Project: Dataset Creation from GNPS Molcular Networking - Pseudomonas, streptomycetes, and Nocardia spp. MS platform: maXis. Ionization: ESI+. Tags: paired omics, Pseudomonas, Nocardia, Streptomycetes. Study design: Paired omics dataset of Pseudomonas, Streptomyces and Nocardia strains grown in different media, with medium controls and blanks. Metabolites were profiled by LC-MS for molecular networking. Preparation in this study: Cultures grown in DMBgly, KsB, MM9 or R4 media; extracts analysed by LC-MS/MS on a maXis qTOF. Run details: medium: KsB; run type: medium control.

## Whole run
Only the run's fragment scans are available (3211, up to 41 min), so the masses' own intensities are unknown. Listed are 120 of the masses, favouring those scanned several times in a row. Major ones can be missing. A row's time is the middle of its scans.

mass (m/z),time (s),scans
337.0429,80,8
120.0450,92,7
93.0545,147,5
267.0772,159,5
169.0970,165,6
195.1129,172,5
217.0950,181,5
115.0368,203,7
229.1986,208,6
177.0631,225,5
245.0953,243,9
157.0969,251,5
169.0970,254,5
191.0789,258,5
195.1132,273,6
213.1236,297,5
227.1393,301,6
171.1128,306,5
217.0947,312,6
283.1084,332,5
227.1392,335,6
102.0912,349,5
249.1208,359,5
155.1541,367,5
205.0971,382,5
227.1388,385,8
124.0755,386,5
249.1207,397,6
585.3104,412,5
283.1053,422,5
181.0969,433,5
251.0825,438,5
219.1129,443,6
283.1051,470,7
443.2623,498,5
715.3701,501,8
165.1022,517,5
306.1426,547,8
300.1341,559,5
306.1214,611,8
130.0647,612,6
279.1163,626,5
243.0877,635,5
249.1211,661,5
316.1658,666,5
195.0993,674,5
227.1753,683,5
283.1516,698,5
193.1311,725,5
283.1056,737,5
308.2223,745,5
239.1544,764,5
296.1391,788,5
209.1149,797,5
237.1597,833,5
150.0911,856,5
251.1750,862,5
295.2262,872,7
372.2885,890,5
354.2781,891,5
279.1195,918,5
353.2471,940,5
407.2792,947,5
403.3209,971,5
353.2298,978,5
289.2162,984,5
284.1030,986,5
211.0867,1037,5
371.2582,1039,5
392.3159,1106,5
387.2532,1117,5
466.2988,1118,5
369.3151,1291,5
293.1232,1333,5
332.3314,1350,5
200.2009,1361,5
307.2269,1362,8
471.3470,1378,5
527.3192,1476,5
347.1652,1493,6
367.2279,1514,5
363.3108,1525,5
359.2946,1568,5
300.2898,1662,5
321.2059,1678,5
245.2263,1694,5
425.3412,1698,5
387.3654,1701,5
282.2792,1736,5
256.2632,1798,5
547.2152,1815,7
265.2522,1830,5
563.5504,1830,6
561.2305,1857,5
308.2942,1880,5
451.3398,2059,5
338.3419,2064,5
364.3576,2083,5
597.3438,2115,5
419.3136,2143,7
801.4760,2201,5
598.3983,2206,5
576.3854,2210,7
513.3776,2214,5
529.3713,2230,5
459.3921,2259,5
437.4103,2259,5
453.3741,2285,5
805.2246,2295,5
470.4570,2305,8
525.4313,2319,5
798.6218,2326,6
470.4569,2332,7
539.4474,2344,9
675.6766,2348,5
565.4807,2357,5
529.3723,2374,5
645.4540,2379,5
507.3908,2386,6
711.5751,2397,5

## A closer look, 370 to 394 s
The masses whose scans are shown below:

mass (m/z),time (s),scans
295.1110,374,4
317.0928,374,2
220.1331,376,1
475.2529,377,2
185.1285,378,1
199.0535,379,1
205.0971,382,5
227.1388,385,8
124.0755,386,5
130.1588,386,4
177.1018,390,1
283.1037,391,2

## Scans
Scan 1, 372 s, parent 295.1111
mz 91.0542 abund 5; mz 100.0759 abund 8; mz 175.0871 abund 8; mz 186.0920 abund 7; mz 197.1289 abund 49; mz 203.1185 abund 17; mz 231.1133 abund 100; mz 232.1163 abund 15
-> Ion C14H19N2O3S+, likely [M+H]+ of C14H18N2O3S; structure open.
Assigned peaks: 91.0542: C7H7+ | 100.0759: C5H10NO+ | 175.0871: C10H11N2O+ | 186.0920: C12H12NO+ | 197.1289: C10H17N2O2+ (loss of C4H2OS) | 203.1185: C12H15N2O+ (loss of C2H4O2S) | 231.1133: C13H15N2O2+ (loss of CH4OS)

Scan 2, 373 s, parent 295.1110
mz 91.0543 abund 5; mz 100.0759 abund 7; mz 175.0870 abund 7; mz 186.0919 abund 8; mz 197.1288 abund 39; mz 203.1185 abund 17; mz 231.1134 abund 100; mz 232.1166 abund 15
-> Ion C14H19N2O3S+, likely [M+H]+ of C14H18N2O3S; structure open.
Assigned peaks: 91.0543: C7H7+ | 100.0759: C5H10NO+ | 175.0870: C10H11N2O+ | 186.0919: C12H12NO+ | 197.1288: C10H17N2O2+ (loss of C4H2OS) | 203.1185: C12H15N2O+ (loss of C2H4O2S) | 231.1134: C13H15N2O2+ (loss of CH4OS)

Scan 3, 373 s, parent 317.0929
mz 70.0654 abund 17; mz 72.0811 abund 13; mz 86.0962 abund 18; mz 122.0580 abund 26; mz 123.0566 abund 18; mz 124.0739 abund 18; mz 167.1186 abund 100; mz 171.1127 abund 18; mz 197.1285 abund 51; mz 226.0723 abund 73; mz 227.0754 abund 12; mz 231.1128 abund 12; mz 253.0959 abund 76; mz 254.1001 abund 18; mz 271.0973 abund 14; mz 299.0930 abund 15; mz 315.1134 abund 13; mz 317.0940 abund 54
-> Elutes with scan 1, and together they fit one molecule, C14H18N2O3S, as [M+H]+ there and [M+Na]+ here. So this ion is probably C14H18N2NaO3S+.
Assigned peaks: 70.0654: C4H8N+ | 72.0811: C4H10N+ | 86.0962: C5H12N+ | 122.0580: C5H9NNaO+ | 124.0739: C5H11NNaO+ | 167.1186: C9H15N2O+ | 171.1127: C8H15N2O2+ | 197.1285: C10H17N2O2+ | 226.0723: C11H11N2NaO2+• | 231.1128: C13H15N2O2+ (loss of CH3NaOS) | 253.0959: C13H14N2NaO2+ (loss of CH4OS) | 317.0940: precursor

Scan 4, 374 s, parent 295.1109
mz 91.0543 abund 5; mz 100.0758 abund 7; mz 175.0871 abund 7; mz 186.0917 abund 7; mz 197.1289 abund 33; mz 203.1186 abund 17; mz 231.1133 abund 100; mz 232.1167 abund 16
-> Ion C14H19N2O3S+, likely [M+H]+ of C14H18N2O3S; structure open.
Assigned peaks: 91.0543: C7H7+ | 100.0758: C5H10NO+ | 175.0871: C10H11N2O+ | 186.0917: C12H12NO+ | 197.1289: C10H17N2O2+ (loss of C4H2OS) | 203.1186: C12H15N2O+ (loss of C2H4O2S) | 231.1133: C13H15N2O2+ (loss of CH4OS)

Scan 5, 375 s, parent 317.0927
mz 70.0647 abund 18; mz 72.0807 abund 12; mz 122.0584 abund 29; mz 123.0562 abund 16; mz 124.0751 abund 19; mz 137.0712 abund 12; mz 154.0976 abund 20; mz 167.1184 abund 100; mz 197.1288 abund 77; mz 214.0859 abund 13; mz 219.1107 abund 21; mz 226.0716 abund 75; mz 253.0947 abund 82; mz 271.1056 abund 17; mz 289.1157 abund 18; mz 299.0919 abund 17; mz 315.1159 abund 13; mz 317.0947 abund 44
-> Appears at about the same time as scan 1, and together they fit one molecule, C14H18N2O3S, as [M+H]+ there and [M+Na]+ here. The ion is then C14H18N2NaO3S+.
Assigned peaks: 70.0647: C4H8N+ | 72.0807: C4H10N+ | 122.0584: C5H9NNaO+ | 123.0562: C6H7N2O+ | 124.0751: C7H10NO+ | 137.0712: C7H9N2O+ | 167.1184: C9H15N2O+ | 197.1288: C10H17N2O2+ | 214.0859: C13H12NO2+ | 219.1107: C10H16N2NaO2+ (loss of C4H2OS) | 226.0716: C11H11N2NaO2+• | 253.0947: C13H14N2NaO2+ (loss of CH4OS) | 271.1056: C13H16N2NaO3+ (loss of CH2S) | 317.0947: precursor

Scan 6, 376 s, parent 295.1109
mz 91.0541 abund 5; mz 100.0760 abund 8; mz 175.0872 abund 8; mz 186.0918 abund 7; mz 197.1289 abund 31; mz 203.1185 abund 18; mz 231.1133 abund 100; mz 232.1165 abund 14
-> Ion C14H19N2O3S+, likely [M+H]+ of C14H18N2O3S; structure open.
Assigned peaks: 91.0541: C7H7+ | 100.0760: C5H10NO+ | 175.0872: C10H11N2O+ | 186.0918: C12H12NO+ | 197.1289: C10H17N2O2+ (loss of C4H2OS) | 203.1185: C12H15N2O+ (loss of C2H4O2S) | 231.1133: C13H15N2O2+ (loss of CH4OS)

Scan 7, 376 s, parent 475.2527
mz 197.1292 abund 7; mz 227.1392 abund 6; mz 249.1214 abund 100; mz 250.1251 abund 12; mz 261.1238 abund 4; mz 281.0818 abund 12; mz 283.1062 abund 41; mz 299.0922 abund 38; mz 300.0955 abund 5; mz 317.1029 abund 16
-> Composition C22H36N4NaO6+; not identified further.
Assigned peaks: 197.1292: C10H17N2O2+ | 227.1392: C11H19N2O3+ | 249.1214: C11H18N2NaO3+ | 261.1238: C14H17N2O3+ | 283.1062: C14H16N2NaO3+

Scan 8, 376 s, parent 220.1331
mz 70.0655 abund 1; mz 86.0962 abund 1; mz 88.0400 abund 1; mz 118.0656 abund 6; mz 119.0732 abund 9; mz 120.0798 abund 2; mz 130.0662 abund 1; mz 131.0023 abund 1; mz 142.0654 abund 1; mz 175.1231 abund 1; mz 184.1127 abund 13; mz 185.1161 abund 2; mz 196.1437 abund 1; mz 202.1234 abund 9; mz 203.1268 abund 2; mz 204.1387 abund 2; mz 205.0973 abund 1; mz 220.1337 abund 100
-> Ion C13H18NO2+, likely [M+H]+ of C13H17NO2; structure open.
Assigned peaks: 70.0655: C4H8N+ | 86.0962: C5H12N+ | 88.0400: C3H6NO2+ | 118.0656: C8H8N+ | 119.0732: C8H9N+• | 130.0662: C9H8N+ (loss of C4H10O2) | 142.0654: C10H8N+ | 184.1127: C13H14N+ (loss of 2 H2O) | 202.1234: C13H16NO+ (loss of H2O) | 220.1337: precursor

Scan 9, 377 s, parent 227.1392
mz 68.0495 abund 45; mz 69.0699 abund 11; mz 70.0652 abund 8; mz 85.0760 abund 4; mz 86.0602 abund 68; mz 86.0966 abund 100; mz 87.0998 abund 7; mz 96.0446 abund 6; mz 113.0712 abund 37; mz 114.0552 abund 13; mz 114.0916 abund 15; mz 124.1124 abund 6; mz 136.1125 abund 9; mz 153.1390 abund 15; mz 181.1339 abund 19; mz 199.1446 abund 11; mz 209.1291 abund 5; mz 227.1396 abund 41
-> Ion C11H19N2O3+, likely [M+H]+ of C11H18N2O3; structure open. Class: Carboxylic acids and derivatives.
Structure candidates for C11H18N2O3 [M+H]+, most likely first: cyclo(2-Hydroxy-Pro-Leu), CC(C)CC1NC(=O)C2(O)CCCN2C1=O 0.12 | CC(C)CC1NC(=O)C2C(O)CCN2C1=O 0.10 | CC(C)CC1N=C(O)C2CCC(O)N2C1=O 0.05 | CCC(C)C1NC(=O)C2CCC(O)N2C1=O 0.04 | other 0.69
Assigned peaks: 68.0495: C4H6N+ | 69.0699: C5H9+ | 70.0652: C4H8N+ | 85.0760: C4H9N2+ | 86.0602: C4H8NO+ | 86.0966: C5H12N+ | 96.0446: C5H6NO+ | 113.0712: C5H9N2O+ | 114.0552: C5H8NO2+ | 114.0916: C6H12NO+ | 124.1124: C8H14N+ | 136.1125: C9H14N+ (loss of C2H5NO3) | 153.1390: C9H17N2+ (loss of C2H2O3) | 181.1339: C10H17N2O+ (loss of CH2O2) | 199.1446: C10H19N2O2+ (loss of CO) | 209.1291: C11H17N2O2+ (loss of H2O) | 227.1396: precursor

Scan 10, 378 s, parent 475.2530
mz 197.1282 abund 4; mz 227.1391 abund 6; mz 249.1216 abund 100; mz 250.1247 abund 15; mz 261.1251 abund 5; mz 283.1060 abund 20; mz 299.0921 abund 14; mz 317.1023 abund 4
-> Composition C22H36N4NaO6+; not identified further.
Assigned peaks: 197.1282: C10H17N2O2+ | 227.1391: C11H19N2O3+ | 249.1216: C11H18N2NaO3+ | 283.1060: C14H16N2NaO3+

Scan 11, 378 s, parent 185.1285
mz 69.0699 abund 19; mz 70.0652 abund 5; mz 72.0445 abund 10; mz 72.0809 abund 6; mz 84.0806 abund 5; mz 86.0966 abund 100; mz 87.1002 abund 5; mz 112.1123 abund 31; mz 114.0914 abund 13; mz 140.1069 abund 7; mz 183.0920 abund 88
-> Ion C9H17N2O2+, likely [M+H]+ of C9H16N2O2; structure open. Class: Carboxylic acids and derivatives.
Structure candidates for C9H16N2O2 [M+H]+, most likely first: 3-[(2S)-Butan-2-yl]-6-methylpiperazine-2,5-dione, CCC(C)C1NC(=O)C(C)NC1=O 0.32 | 3-methyl-6-(2-methylpropyl)piperazine-2,5-dione, CC(C)CC1NC(=O)C(C)NC1=O 0.07 | other 0.61
Assigned peaks: 69.0699: C5H9+ | 70.0652: C4H8N+ | 72.0445: C3H6NO+ | 72.0809: C4H10N+ | 84.0806: C5H10N+ | 86.0966: C5H12N+ (loss of C4H5NO2) | 112.1123: C7H14N+ (loss of C2H3NO2) | 114.0914: C6H12NO+ (loss of C3H5NO) | 140.1069: C8H14NO+ (loss of CH3NO)

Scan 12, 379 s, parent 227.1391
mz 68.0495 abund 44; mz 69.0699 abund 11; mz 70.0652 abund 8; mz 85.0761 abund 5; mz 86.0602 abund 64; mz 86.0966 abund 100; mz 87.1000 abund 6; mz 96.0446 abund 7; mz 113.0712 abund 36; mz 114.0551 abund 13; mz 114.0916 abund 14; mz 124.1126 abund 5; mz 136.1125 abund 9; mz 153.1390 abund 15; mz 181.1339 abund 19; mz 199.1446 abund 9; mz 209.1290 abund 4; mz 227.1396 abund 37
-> Ion C11H19N2O3+, likely [M+H]+ of C11H18N2O3; structure open. Class: Carboxylic acids and derivatives.
Structure candidates for C11H18N2O3 [M+H]+, most likely first: CC(C)CC1NC(=O)C2C(O)CCN2C1=O 0.06 | CCC(C)C1NC(=O)C2C(O)CCN2C1=O 0.06 | CC(C)CC1N=C(O)C2CCC(O)N2C1=O 0.05 | Staphyloamide A, CCC(C)C1NC(=O)C2(O)CCCN2C1=O 0.04 | other 0.79
Assigned peaks: 68.0495: C4H6N+ | 69.0699: C5H9+ | 70.0652: C4H8N+ | 85.0761: C4H9N2+ | 86.0602: C4H8NO+ | 86.0966: C5H12N+ | 96.0446: C5H6NO+ | 113.0712: C5H9N2O+ | 114.0551: C5H8NO2+ | 114.0916: C6H12NO+ | 124.1126: C8H14N+ | 136.1125: C9H14N+ (loss of C2H5NO3) | 153.1390: C9H17N2+ (loss of C2H2O3) | 181.1339: C10H17N2O+ (loss of CH2O2) | 199.1446: C10H19N2O2+ (loss of CO) | 209.1290: C11H17N2O2+ (loss of H2O) | 227.1396: precursor

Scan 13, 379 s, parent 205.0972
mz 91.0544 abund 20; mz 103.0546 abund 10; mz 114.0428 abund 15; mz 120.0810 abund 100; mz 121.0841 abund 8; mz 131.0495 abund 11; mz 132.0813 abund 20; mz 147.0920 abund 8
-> [M+H]+ of C11H12N2O2; a weak lead is O=C1CNC(=O)C(Cc2ccccc2)N1 or something close to it.
Assigned peaks: 91.0544: C7H7+ | 103.0546: C8H7+ | 120.0810: C8H10N+ (loss of C3H3NO2) | 131.0495: C9H7O+ (loss of C2H6N2O) | 132.0813: C9H10N+ (loss of C2H3NO2) | 147.0920: C9H11N2+ (loss of C2H2O2)

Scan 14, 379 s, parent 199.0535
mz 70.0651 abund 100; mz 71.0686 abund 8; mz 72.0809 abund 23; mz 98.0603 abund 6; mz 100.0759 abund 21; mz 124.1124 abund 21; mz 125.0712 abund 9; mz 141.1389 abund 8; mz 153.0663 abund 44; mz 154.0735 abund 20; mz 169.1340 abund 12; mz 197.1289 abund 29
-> Ion C8H11N2O2S+, likely [M+H]+ of C8H10N2O2S; structure open.
Assigned peaks: 70.0651: C4H8N+ | 98.0603: C5H8NO+ | 100.0759: C5H10NO+ (loss of C3HNOS) | 125.0712: C6H9N2O+ (loss of C2H2OS) | 153.0663: C7H9N2O2+ (loss of CH2S) | 154.0735: C7H10N2O2+•

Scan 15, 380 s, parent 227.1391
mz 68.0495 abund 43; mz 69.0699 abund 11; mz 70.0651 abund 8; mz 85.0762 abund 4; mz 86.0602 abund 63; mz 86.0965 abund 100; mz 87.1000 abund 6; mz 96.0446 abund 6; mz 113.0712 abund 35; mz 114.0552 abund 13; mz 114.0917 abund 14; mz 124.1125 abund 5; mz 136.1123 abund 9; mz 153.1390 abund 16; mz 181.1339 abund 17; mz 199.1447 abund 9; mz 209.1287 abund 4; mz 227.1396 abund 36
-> Level 3: C11H18N2O3 | [M+H]+ | cyclo(L-Leu-L-4-Hyp) or isomer | CC(C)CC1NC(=O)C2CC(O)CN2C1=O.
Assigned peaks: 68.0495: C4H6N+ | 86.0602: C4H8NO+ | 86.0965: C5H12N+ | 114.0552: C5H8NO2+ | 114.0917: C6H12NO+ | 124.1125: C8H14N+ | 136.1123: C9H14N+ (loss of C2H5NO3) | 153.1390: C9H17N2+ (loss of C2H2O3) | 181.1339: C10H17N2O+ (loss of CH2O2) | 199.1447: C10H19N2O2+ (loss of CO) | 227.1396: precursor

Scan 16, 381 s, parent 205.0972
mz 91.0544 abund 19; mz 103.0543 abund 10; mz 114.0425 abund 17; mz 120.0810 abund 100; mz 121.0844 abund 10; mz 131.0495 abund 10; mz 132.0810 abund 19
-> [M+H]+ of C11H12N2O2; a weak lead is O=C1CNC(=O)C(Cc2ccccc2)N1 or something close to it.
Assigned peaks: 91.0544: C7H7+ | 103.0543: C8H7+ | 120.0810: C8H10N+ (loss of C3H3NO2) | 131.0495: C9H7O+ (loss of C2H6N2O) | 132.0810: C9H10N+ (loss of C2H3NO2)

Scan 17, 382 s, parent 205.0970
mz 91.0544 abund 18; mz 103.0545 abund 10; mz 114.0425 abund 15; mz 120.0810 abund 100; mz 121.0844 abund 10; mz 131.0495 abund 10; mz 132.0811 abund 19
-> [M+H]+ of C11H12N2O2; a weak lead is O=C1CNC(=O)C(Cc2ccccc2)N1 or something close to it.
Assigned peaks: 91.0544: C7H7+ | 103.0545: C8H7+ | 120.0810: C8H10N+ (loss of C3H3NO2) | 131.0495: C9H7O+ (loss of C2H6N2O) | 132.0811: C9H10N+ (loss of C2H3NO2)

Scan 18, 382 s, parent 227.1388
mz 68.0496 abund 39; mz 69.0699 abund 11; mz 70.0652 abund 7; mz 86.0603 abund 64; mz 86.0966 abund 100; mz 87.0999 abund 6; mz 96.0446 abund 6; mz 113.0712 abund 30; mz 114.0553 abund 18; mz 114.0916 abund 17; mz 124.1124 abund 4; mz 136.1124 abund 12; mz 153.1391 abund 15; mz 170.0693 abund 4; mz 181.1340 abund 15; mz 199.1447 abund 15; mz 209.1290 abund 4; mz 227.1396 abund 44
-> Level 3: C11H18N2O3 | [M+H]+ | cyclo(L-Leu-L-4-Hyp) or isomer | CC(C)CC1NC(=O)C2CC(O)CN2C1=O.
Assigned peaks: 68.0496: C4H6N+ | 86.0603: C4H8NO+ | 86.0966: C5H12N+ | 114.0553: C5H8NO2+ | 114.0916: C6H12NO+ | 124.1124: C8H14N+ | 136.1124: C9H14N+ (loss of C2H5NO3) | 153.1391: C9H17N2+ (loss of C2H2O3) | 181.1340: C10H17N2O+ (loss of CH2O2) | 199.1447: C10H19N2O2+ (loss of CO) | 227.1396: precursor

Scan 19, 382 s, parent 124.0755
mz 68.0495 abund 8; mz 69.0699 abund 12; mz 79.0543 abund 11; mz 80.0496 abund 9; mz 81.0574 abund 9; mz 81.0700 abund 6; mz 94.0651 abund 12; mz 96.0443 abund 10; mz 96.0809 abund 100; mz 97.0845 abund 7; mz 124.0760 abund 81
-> Ion C7H10NO+, likely [M+H]+ of C7H9NO; structure open.
Assigned peaks: 68.0495: C4H6N+ (loss of C3H4O) | 69.0699: C5H9+ (loss of C2HNO) | 79.0543: C6H7+ (loss of CH3NO) | 80.0496: C5H6N+ (loss of C2H4O) | 81.0700: C6H9+ (loss of HNCO) | 94.0651: C6H8N+ (loss of CH2O) | 96.0443: C5H6NO+ (loss of C2H4) | 96.0809: C6H10N+ (loss of CO) | 124.0760: precursor

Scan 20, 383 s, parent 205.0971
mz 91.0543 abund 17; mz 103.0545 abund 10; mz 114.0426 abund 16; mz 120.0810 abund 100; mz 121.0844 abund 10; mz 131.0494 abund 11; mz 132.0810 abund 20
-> [M+H]+ of C11H12N2O2; a weak lead is O=C1CNC(=O)C(Cc2ccccc2)N1 or something close to it.
Assigned peaks: 91.0543: C7H7+ | 103.0545: C8H7+ | 120.0810: C8H10N+ (loss of C3H3NO2) | 131.0494: C9H7O+ (loss of C2H6N2O) | 132.0810: C9H10N+ (loss of C2H3NO2)

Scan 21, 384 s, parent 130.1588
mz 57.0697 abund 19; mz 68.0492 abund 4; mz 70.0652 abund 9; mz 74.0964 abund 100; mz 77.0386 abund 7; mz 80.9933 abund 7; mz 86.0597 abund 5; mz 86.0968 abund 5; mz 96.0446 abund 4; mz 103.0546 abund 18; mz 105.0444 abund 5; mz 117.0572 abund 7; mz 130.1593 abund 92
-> Composition C8H20N+; not identified further.
Assigned peaks: 57.0697: C4H9+ (loss of C4H11N) | 74.0964: C4H12N+ (loss of C4H8) | 86.0968: C5H12N+ (loss of C3H8) | 130.1593: precursor

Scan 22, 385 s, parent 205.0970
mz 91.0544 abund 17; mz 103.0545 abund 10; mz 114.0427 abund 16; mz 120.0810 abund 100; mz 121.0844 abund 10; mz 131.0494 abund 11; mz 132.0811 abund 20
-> [M+H]+ of C11H12N2O2; a weak lead is O=C1CNC(=O)C(Cc2ccccc2)N1 or something close to it.
Assigned peaks: 91.0544: C7H7+ | 103.0545: C8H7+ | 120.0810: C8H10N+ (loss of C3H3NO2) | 131.0494: C9H7O+ (loss of C2H6N2O) | 132.0811: C9H10N+ (loss of C2H3NO2)

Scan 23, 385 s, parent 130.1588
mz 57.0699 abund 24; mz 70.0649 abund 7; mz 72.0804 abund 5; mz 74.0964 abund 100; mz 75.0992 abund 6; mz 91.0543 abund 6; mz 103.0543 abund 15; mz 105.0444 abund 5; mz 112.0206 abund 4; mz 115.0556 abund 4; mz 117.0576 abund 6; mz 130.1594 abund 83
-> Composition C8H20N+; not identified further.
Assigned peaks: 57.0699: C4H9+ (loss of C4H11N) | 72.0804: C4H10N+ (loss of C4H10) | 74.0964: C4H12N+ (loss of C4H8) | 130.1594: precursor

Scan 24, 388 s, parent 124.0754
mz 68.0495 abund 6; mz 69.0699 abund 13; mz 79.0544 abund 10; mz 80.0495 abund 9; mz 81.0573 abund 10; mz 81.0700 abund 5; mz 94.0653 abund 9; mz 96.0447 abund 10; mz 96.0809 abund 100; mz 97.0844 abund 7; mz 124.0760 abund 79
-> Ion C7H10NO+, likely [M+H]+ of C7H9NO; structure open.
Assigned peaks: 68.0495: C4H6N+ (loss of C3H4O) | 69.0699: C5H9+ (loss of C2HNO) | 79.0544: C6H7+ (loss of CH3NO) | 80.0495: C5H6N+ (loss of C2H4O) | 81.0700: C6H9+ (loss of HNCO) | 94.0653: C6H8N+ (loss of CH2O) | 96.0447: C5H6NO+ (loss of C2H4) | 96.0809: C6H10N+ (loss of CO) | 124.0760: precursor

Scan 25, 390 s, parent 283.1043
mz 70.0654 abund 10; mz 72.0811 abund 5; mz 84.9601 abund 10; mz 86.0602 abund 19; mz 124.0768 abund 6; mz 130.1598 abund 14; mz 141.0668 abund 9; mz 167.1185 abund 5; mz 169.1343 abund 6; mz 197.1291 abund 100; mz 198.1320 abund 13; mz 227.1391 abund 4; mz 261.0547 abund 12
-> By mass alone: 169.1343 C9H17N2O+, 130.1598 C8H20N+, 86.0602 C4H8NO+, 70.0654 C4H8N+. Formula: undetermined. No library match.

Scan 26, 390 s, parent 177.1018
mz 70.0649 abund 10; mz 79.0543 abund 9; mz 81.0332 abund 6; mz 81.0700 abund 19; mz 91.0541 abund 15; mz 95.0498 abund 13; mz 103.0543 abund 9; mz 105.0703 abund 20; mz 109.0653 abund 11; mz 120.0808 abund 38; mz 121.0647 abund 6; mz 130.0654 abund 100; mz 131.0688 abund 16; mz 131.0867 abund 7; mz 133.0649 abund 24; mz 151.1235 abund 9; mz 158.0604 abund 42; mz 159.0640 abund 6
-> Composition C10H13N2O+; not identified further.
Structure candidates for C10H9NO [M+NH4]+, most likely first: Indole-3-acetaldehyde, O=CCc1c[nH]c2ccccc12 0.14 | other 0.86
Assigned peaks: 70.0649: C4H8N+ | 79.0543: C6H7+ (loss of C4H6N2O) | 81.0332: C5H5O+ (loss of C5H8N2) | 81.0700: C6H9+ (loss of C4H4N2O) | 91.0541: C7H7+ (loss of C3H6N2O) | 95.0498: C6H7O+ (loss of C4H6N2) | 103.0543: C8H7+ (loss of C2H6N2O) | 105.0703: C8H9+ (loss of C2H4N2O) | 109.0653: C7H9O+ (loss of C3H4N2) | 120.0808: C8H10N+ (loss of C2H3NO) | 121.0647: C8H9O+ (loss of C2H4N2) | 130.0654: C9H8N+ (loss of CH5NO) | 133.0649: C9H9O+ (loss of CH4N2)

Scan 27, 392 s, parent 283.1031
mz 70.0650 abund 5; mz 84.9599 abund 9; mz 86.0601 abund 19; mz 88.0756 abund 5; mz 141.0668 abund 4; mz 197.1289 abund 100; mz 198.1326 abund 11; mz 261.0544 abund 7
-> By mass alone: 86.0601 C4H8NO+, 70.0650 C4H8N+. Formula: undetermined. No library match.

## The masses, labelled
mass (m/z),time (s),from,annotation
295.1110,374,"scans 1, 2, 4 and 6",probably C14H18N2O3S [M+H]+
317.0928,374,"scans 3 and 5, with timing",probably [M+Na]+ of the molecule that gives 295.1110 (C14H18N2O3S)
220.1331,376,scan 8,probably C13H17NO2 [M+H]+
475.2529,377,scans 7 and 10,C22H36N4NaO6+
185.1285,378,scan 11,probably C9H16N2O2 [M+H]+
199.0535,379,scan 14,probably C8H10N2O2S [M+H]+
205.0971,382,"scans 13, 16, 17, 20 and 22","tentatively O=C1CNC(=O)C(Cc2ccccc2)N1 or an isomer, C11H12N2O2 [M+H]+"
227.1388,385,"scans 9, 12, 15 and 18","tentatively cyclo(L-Leu-L-4-Hyp) or an isomer, C11H18N2O3 [M+H]+"
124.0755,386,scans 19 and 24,probably C7H9NO [M+H]+
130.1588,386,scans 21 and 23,C8H20N+
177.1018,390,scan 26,C10H13N2O+
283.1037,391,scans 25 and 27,no label

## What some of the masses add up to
- At 374 s, 2 masses probably come from one molecule, C14H18N2O3S: 295.1110 [M+H]+ and 317.0928 [M+Na]+.